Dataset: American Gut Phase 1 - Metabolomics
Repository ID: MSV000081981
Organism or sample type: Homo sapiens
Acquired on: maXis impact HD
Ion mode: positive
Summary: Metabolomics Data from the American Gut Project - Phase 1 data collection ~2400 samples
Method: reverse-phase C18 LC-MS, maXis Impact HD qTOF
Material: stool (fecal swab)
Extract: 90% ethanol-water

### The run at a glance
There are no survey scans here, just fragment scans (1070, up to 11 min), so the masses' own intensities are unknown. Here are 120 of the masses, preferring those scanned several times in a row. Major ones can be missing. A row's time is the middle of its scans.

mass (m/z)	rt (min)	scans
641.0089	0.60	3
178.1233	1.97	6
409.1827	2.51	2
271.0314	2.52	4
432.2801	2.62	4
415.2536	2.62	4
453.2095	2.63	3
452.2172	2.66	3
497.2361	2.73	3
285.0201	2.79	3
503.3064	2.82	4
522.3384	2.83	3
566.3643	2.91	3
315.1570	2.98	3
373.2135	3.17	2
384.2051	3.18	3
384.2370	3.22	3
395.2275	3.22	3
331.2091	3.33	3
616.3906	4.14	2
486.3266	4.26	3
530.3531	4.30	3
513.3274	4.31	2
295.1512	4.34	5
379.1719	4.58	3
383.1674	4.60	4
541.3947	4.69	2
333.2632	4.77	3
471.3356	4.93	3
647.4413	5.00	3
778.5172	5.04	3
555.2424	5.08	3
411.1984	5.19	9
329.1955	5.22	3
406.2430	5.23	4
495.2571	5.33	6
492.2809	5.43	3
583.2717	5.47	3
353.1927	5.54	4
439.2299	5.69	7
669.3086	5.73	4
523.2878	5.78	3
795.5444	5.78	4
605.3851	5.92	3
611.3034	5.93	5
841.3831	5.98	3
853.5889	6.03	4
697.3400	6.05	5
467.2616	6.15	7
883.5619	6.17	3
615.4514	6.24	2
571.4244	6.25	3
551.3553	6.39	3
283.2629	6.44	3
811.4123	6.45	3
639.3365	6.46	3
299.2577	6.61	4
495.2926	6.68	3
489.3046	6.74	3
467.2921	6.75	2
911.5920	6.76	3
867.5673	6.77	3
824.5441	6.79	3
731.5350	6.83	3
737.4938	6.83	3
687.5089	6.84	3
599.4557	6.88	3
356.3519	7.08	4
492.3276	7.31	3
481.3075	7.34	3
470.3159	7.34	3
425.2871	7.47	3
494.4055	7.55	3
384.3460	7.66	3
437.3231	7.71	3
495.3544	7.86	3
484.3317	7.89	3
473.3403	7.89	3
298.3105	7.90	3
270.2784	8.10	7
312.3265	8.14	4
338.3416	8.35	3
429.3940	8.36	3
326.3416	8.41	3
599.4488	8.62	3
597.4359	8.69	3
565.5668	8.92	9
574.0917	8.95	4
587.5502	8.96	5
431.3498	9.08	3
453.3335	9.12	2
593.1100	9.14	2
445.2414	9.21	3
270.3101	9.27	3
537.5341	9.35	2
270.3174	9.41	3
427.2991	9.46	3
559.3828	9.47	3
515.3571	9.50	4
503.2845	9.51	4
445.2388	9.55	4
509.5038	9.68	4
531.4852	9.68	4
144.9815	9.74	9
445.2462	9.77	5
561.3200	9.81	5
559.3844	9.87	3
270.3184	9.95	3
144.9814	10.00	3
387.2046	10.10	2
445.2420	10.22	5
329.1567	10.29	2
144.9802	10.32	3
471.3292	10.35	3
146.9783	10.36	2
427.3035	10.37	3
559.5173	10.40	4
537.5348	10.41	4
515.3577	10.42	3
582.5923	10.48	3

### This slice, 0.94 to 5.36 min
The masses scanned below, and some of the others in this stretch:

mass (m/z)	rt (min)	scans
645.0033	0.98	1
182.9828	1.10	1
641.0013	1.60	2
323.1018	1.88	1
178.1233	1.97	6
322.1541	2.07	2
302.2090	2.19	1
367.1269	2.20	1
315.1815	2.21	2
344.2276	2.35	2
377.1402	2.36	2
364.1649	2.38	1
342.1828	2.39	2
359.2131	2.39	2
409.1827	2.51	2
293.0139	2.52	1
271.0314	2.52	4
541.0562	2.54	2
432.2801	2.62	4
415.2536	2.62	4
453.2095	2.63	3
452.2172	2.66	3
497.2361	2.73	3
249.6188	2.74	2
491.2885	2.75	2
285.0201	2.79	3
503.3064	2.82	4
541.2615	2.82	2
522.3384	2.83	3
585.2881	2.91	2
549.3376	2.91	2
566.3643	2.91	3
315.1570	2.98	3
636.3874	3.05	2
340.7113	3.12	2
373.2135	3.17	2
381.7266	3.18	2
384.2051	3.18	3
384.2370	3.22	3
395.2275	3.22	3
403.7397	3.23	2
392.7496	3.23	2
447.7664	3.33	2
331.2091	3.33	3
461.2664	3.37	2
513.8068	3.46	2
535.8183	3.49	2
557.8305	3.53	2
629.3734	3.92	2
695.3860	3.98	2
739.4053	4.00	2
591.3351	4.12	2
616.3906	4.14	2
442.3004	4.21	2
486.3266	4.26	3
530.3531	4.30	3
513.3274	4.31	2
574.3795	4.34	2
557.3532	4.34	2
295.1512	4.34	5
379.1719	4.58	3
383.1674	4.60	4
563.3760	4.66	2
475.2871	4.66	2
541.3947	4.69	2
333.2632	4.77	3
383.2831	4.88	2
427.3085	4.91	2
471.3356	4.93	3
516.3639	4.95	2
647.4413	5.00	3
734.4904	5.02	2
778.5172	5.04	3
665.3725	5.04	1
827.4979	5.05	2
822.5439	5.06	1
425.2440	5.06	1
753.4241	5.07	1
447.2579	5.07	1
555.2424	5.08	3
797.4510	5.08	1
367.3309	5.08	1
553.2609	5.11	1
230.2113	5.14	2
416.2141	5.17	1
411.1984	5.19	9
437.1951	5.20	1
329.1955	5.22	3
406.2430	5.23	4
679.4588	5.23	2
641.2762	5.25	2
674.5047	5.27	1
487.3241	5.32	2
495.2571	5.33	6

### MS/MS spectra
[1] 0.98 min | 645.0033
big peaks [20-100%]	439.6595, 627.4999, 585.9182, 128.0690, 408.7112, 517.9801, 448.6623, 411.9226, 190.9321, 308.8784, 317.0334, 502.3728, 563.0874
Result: Likely inorganic or metal-containing ion. Confidence 0.65.

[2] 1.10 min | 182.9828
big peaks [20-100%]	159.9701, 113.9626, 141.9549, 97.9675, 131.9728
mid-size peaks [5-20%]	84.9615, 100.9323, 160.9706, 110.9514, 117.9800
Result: Likely inorganic or metal-containing ion. Confidence 0.80.

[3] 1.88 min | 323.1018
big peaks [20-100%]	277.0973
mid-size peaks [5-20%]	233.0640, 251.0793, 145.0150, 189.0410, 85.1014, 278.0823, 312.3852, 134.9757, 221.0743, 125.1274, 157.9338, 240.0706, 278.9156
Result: Best ion formula, uncertain: C18H15N2O4+. A better scan would help confirm this. Confidence 0.77.

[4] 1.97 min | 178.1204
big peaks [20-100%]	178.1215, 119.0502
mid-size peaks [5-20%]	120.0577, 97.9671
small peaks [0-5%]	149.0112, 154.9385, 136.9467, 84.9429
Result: Best ion formula, uncertain: C11H16NO+.

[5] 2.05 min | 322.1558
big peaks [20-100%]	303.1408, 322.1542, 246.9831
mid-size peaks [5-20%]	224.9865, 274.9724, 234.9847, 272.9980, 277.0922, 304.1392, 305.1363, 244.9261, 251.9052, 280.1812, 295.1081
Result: Best ion formula, uncertain: C19H20N3O2+. A better scan would help confirm this.

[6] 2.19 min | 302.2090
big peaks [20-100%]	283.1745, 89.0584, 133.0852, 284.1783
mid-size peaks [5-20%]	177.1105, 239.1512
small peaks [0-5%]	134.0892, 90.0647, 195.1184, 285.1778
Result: Best ion formula, uncertain: C14H28N3O4+. A better scan would help confirm this. Much of the strong signal is not assigned to this ion.

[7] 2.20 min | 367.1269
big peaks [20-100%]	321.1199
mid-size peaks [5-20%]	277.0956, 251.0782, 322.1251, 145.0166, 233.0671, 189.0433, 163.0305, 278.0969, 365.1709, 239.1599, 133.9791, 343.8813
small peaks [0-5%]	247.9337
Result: Best ion formula, uncertain: C20H19N2O5+. A better scan would help confirm this.

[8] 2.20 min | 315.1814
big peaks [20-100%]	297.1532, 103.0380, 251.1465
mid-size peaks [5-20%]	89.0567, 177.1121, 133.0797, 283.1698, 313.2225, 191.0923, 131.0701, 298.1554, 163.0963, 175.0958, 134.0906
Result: Likely magnesium adduct ion: MgC15H31O3S+. Confidence 0.50.

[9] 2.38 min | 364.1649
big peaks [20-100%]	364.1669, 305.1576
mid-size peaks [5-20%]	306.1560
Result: Best ion formula, uncertain: C21H22N3O3+. A better scan would help confirm this.

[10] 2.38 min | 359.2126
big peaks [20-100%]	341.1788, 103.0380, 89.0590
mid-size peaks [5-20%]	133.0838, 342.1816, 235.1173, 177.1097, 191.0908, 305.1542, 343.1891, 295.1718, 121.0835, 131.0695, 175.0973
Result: Likely magnesium adduct ion: MgC17H35O4S+. Confidence 0.81.

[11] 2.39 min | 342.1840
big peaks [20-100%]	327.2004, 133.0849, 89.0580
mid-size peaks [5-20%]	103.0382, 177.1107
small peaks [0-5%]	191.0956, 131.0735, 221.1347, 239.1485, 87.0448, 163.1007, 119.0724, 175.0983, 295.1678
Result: Likely magnesium adduct ion: MgC18H28N3S+. Confidence 0.64.

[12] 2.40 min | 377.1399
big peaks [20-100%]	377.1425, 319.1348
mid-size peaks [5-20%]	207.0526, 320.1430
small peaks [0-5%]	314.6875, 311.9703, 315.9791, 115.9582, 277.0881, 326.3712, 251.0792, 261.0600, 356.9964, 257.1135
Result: Best ion formula, uncertain: C14H26NaO10+. A better scan would help confirm this.

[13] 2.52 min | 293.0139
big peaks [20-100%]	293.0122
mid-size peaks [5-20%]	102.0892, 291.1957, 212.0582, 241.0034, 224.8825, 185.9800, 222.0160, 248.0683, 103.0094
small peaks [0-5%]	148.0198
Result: Best ion formula, uncertain: C9H10N4NaO2S2+. A better scan would help confirm this.

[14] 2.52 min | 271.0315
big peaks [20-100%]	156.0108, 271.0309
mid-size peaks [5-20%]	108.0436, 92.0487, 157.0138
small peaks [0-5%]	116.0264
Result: Fragment formulas: 156.0108 C6H6NO2S+, 108.0436 C6H6NO+. sulfamethizole, C9H10N4O2S2, [M+H]+, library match (level 2). SMILES Cc1nnc(NS(=O)(=O)c2ccc(N)cc2)s1 Stereochemistry is not determined.

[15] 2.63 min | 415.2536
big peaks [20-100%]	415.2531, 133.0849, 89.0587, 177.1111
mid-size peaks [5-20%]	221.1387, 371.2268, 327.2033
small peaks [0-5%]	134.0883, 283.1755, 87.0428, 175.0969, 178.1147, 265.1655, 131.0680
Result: Fragment formulas: 371.2268 C16H35O9+, 283.1755 C12H27O7+, 221.1387 C10H21O5+, 177.1111 C8H17O4+, 133.0849 C6H13O3+, 89.0587 C4H9O2+. Level 2: Nonaethylene glycol | C18H38O10 | [M+H]+ | OCCOCCOCCOCCOCCOCCOCCOCCOCCO No standard was run, so an isomer is possible. (Organic oxygen compounds > Organooxygen compounds)

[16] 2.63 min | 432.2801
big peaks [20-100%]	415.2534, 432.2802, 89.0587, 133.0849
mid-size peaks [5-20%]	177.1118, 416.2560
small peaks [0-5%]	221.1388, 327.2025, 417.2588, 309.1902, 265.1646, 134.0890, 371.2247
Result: Appears at about the same time as scan 15, and the two masses fit one molecule, C18H38O10, as [M+H]+ there and [M+NH4]+ here. Fragments: 415.2534 C18H39O10+, 89.0587 C4H9O2+. [M+NH4]+ of C18H38O10, probably Nonaethylene glycol, OCCOCCOCCOCCOCCOCCOCCOCCOCCO. Confidence 0.87.
Ranked candidates for C18H38O10 [M+NH4]+:
  Nonaethylene glycol, OCCOCCOCCOCCOCCOCCOCCOCCOCCO (87%)
  other (13%)

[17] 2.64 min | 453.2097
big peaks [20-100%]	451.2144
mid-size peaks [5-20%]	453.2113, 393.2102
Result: Appears at about the same time as scan 15, and the two masses fit one molecule, C18H38O10, as [M+H]+ there and [M+K]+ here. The ion is then C18H38KO10+.

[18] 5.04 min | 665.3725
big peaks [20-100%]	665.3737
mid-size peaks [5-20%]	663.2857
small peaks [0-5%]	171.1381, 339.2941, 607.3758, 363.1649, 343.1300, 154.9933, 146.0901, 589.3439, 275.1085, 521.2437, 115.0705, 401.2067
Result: Ion formula C30H58NaO14+; adduct and structure open. This ion alone may not settle the call.

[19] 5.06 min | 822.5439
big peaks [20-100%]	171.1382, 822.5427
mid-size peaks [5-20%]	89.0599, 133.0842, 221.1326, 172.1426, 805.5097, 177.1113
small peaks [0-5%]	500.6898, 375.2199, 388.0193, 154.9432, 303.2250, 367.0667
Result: Assigned product ions: 221.1326 C17H17+, 171.1382 C10H19O2+, 89.0599 C4H9O2+. Tentatively CCCCCCCC(=O)OCCOCCOCCOCCOCCOCCOCCOCCOCCOCCOCCOCCOCCOCCOCCO (C38H76O17, [M+NH4]+). Confidence 0.69. Class: Fatty Acyls.
Ranked candidates for C38H76O17 [M+NH4]+:
  CCCCCCCC(=O)OCCOCCOCCOCCOCCOCCOCCOCCOCCOCCOCCOCCOCCOCCOCCO (69%)
  CCCCC(CC)C(=O)OCCOCCOCCOCCOCCOCCOCCOCCOCCOCCOCCOCCOCCOCCOCCO (4%)
  other (27%)

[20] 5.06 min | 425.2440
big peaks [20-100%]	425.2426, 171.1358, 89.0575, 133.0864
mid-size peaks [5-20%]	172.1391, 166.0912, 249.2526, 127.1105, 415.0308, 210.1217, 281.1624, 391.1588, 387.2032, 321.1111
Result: Low-mass fragments fit 133.0864 C6H13O3+.

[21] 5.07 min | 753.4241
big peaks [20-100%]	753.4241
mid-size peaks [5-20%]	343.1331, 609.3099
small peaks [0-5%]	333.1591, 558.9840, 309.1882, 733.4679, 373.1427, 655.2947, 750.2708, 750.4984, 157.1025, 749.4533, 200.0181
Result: Best ion formula, uncertain: C34H66NaO16+. This ion alone may not settle the call.

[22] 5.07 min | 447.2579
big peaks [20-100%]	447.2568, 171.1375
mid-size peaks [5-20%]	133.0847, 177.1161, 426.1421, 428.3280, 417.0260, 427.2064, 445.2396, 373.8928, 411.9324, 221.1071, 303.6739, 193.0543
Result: Unknown.

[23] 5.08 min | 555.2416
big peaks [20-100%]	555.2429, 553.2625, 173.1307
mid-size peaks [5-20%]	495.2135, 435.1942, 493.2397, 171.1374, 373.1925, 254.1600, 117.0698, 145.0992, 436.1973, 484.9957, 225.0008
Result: Best ion formula, uncertain: C25H40NaO12+. A better scan would help confirm this.

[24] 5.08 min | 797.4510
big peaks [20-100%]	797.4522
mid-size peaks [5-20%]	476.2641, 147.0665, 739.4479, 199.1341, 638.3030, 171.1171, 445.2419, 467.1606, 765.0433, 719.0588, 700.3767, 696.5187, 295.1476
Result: Ion formula C36H70NaO17+; adduct and structure open. This ion alone may not settle the call.

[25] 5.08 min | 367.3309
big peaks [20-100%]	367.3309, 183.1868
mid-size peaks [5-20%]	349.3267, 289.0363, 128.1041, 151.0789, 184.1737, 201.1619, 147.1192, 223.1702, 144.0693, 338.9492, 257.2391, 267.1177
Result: Best ion formula, uncertain: C22H43N2O2+. A better scan would help confirm this.

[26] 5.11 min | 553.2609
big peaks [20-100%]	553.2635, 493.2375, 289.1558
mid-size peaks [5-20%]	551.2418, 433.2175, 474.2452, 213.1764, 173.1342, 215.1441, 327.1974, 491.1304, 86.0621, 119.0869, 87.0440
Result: Best ion formula, uncertain: C26H42NaO11+. A better scan would help confirm this.

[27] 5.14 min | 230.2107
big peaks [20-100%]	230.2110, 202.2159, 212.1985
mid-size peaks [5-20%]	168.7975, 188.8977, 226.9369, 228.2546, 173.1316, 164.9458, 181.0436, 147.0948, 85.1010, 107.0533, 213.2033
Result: Assigned product ions: 202.2159 C12H28NO+, 85.1010 C6H13+. Best ion formula, uncertain: C13H28NO2+.

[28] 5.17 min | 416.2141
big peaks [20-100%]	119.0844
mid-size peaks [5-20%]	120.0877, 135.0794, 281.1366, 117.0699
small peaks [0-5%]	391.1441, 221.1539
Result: Candidate ion formulas, none certain: C16H34NO11+, score 0.13. Low-mass fragments fit 117.0699 C9H9+.

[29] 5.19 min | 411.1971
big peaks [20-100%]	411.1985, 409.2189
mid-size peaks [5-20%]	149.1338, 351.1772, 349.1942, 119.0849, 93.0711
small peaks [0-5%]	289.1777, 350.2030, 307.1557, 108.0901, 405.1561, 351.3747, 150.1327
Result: Ion formula C19H32NaO8+; adduct and structure open. A better scan would help confirm this.

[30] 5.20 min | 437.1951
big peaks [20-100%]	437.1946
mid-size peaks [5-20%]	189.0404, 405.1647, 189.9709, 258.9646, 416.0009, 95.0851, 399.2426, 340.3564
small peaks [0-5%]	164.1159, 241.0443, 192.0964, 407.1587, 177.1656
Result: Best ion formula, uncertain: C24H30NaO6+. A better scan would help confirm this.

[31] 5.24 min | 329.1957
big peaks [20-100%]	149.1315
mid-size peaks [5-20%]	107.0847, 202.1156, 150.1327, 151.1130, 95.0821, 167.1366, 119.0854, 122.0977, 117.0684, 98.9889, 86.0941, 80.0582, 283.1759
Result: Peaks explained: 149.1315 C11H17+, 107.0847 C8H11+. Best ion formula, uncertain: C17H29O6+. Confidence 0.58.
Ranked candidates for C17H28O6 [M+H]+:
  2-(1-adamantylmethoxy)-6-(hydroxymethyl)oxane-3,4,5-triol, OCC1OC(OCC23CC4CC(CC(C4)C2)C3)C(O)C(O)C1O (10%)
  C=C(C)C1CC=C(CCOC2OC(CO)C(O)C(O)C2O)CC1 (7%)
  methyl 7-(2,4-diacetyloxycyclopentyl)heptanoate, COC(=O)CCCCCCC1CC(OC(C)=O)CC1OC(C)=O (7%)
  C=C(C)C1CC=C(C)C(COC2OC(CO)C(O)C(O)C2O)C1 (5%)
  other (71%)

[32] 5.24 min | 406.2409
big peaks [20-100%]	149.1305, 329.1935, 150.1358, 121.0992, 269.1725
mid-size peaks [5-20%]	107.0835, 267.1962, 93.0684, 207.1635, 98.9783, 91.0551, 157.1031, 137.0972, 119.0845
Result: Best ion formula, uncertain: C19H36NO8+. A better scan would help confirm this. Much of the strong signal is not assigned to this ion.

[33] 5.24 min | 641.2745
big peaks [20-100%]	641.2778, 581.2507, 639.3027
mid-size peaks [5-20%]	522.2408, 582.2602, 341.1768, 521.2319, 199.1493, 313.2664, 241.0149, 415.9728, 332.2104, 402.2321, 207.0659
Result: Best ion formula, uncertain: C29H46NaO14+. A better scan would help confirm this.

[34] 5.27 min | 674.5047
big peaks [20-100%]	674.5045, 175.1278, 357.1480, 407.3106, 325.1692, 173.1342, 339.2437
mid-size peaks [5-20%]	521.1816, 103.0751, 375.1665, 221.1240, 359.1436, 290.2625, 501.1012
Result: Best ion formula, uncertain: C33H72NO12+. A better scan would help confirm this.

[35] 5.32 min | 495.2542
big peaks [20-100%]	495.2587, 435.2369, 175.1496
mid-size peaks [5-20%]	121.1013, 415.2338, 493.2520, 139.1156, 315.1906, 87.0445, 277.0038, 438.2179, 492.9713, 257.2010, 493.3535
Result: Best ion formula, uncertain: C24H40NaO9+. A better scan would help confirm this.

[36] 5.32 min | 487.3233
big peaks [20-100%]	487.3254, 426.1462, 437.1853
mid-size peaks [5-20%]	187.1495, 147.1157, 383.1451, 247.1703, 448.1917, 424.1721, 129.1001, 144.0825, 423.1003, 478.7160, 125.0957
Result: Low-mass fragments fit 147.1157 C11H15+.

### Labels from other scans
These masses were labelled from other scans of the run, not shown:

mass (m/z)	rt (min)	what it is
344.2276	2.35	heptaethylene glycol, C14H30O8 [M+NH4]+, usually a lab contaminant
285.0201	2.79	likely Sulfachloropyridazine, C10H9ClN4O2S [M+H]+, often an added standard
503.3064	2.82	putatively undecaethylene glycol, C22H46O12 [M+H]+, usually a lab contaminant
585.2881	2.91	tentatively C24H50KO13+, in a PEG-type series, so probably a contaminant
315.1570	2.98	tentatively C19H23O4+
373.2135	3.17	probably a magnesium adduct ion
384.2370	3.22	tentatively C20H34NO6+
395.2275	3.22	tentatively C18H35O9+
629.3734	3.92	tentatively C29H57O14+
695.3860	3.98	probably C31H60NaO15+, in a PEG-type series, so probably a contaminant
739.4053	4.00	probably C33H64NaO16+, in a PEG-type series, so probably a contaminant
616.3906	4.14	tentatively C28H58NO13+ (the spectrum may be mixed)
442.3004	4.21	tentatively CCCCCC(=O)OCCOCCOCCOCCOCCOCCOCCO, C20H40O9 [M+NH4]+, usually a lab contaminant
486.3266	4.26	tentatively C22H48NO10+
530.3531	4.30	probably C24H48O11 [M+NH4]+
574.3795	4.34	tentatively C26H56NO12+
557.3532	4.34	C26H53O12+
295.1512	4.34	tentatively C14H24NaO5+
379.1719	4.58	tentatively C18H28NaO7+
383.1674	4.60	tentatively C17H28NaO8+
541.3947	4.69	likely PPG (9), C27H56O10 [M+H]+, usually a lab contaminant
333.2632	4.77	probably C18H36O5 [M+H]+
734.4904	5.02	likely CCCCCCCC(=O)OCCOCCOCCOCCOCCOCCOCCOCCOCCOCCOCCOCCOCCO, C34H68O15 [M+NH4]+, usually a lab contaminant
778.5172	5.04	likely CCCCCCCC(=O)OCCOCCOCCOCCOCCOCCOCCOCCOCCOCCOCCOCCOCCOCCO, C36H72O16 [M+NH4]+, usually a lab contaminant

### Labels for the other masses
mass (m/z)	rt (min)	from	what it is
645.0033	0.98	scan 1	probably an inorganic or metal-containing ion
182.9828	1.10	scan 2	probably an inorganic or metal-containing ion
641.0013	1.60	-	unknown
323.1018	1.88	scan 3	tentatively C18H15N2O4+
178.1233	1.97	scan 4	tentatively C11H16NO+
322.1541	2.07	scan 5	tentatively C19H20N3O2+
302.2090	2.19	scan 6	tentatively C14H28N3O4+ (the spectrum may be mixed)
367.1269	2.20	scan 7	tentatively C20H19N2O5+
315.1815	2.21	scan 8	probably a magnesium adduct ion
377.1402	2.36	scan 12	tentatively C14H26NaO10+
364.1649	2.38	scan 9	tentatively C21H22N3O3+
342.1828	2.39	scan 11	probably a magnesium adduct ion
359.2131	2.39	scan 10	probably a magnesium adduct ion
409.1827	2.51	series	likely an ethoxylated polymer, in a series with steps of C2H4O
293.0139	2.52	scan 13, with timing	probably [M+Na]+ of the molecule that gives 271.0314 (putatively sulfamethizole), often an added standard
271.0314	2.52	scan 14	putatively sulfamethizole, C9H10N4O2S2 [M+H]+, often an added standard
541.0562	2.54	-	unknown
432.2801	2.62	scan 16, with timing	probably [M+NH4]+ of the molecule that gives 415.2536 (putatively Nonaethylene glycol), usually a lab contaminant
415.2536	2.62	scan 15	putatively Nonaethylene glycol, C18H38O10 [M+H]+, usually a lab contaminant
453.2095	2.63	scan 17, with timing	probably [M+K]+ of the molecule that gives 415.2536 (putatively Nonaethylene glycol), usually a lab contaminant
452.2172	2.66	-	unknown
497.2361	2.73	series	likely an ethoxylated polymer, in a series with steps of C2H4O
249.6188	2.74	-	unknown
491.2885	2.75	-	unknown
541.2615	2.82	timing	probably [M+K]+ of the molecule that gives 503.3064 (putatively undecaethylene glycol), usually a lab contaminant
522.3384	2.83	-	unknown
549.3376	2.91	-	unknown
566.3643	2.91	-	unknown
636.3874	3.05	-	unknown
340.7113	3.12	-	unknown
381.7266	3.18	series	likely an ethoxylated polymer, in a series with steps of C2H4O
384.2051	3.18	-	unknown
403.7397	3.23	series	likely an ethoxylated polymer, in a series with steps of C2H4O
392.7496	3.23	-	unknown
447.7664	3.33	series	likely an ethoxylated polymer, in a series with steps of C2H4O
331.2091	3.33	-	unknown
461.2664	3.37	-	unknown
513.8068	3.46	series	likely an ethoxylated polymer, in a series with steps of C2H4O
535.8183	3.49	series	likely an ethoxylated polymer, in a series with steps of C2H4O
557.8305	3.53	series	likely an ethoxylated polymer, in a series with steps of C2H4O
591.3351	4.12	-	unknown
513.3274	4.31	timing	probably [M+H]+ of the molecule that gives 530.3531 (C24H48O11)
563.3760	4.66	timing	probably [M+Na]+ of the molecule that gives 541.3947 (likely PPG (9)), usually a lab contaminant
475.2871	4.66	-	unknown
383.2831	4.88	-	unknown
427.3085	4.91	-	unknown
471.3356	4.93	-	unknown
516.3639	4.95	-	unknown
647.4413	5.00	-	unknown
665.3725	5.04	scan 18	probably C30H58NaO14+
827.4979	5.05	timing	probably [M+Na]+ of the molecule that gives 822.5439 (C38H76O17), usually a lab contaminant
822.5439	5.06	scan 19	tentatively CCCCCCCC(=O)OCCOCCOCCOCCOCCOCCOCCOCCOCCOCCOCCOCCOCCOCCOCCO, C38H76O17 [M+NH4]+, usually a lab contaminant
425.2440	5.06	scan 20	unknown
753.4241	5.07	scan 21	tentatively C34H66NaO16+
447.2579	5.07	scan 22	unknown
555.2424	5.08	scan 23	tentatively C25H40NaO12+
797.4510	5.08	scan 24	probably C36H70NaO17+
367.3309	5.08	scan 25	tentatively C22H43N2O2+
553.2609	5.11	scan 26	tentatively C26H42NaO11+
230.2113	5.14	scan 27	tentatively C13H28NO2+
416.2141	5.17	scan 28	unknown
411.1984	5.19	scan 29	probably C19H32NaO8+
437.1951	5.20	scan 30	tentatively C24H30NaO6+
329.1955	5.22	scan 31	tentatively C17H29O6+
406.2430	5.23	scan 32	tentatively C19H36NO8+ (the spectrum may be mixed)
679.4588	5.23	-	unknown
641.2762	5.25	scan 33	tentatively C29H46NaO14+
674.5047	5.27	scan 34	tentatively C33H72NO12+
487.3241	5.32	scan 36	unknown
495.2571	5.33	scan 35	tentatively C24H40NaO9+

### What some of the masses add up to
- At 2.52 min, 2 masses probably come from one molecule, putatively sulfamethizole (C9H10N4O2S2), often an added standard: 271.0314 [M+H]+ and 293.0139 [M+Na]+.
- At 2.62 min, 3 masses probably come from one molecule, putatively Nonaethylene glycol (C18H38O10), usually a lab contaminant: 415.2536 [M+H]+, 432.2801 [M+NH4]+ and 453.2095 [M+K]+.
- At 2.82 min, 2 masses probably come from one molecule, putatively undecaethylene glycol (C22H46O12), usually a lab contaminant: 503.3064 [M+H]+ and 541.2615 [M+K]+.
- At 4.30 min, 2 masses probably come from one molecule, C24H48O11: 530.3531 [M+NH4]+ and 513.3274 [M+H]+.
- At 4.69 min, 2 masses probably come from one molecule, likely PPG (9) (C27H56O10), usually a lab contaminant: 541.3947 [M+H]+ and 563.3760 [M+Na]+.
- At 5.06 min, 2 masses probably come from one molecule, tentatively CCCCCCCC(=O)OCCOCCOCCOCCOCCOCCOCCOCCOCCOCCOCCOCCOCCOCCOCCO (C38H76O17), usually a lab contaminant: 822.5439 [M+NH4]+ and 827.4979 [M+Na]+.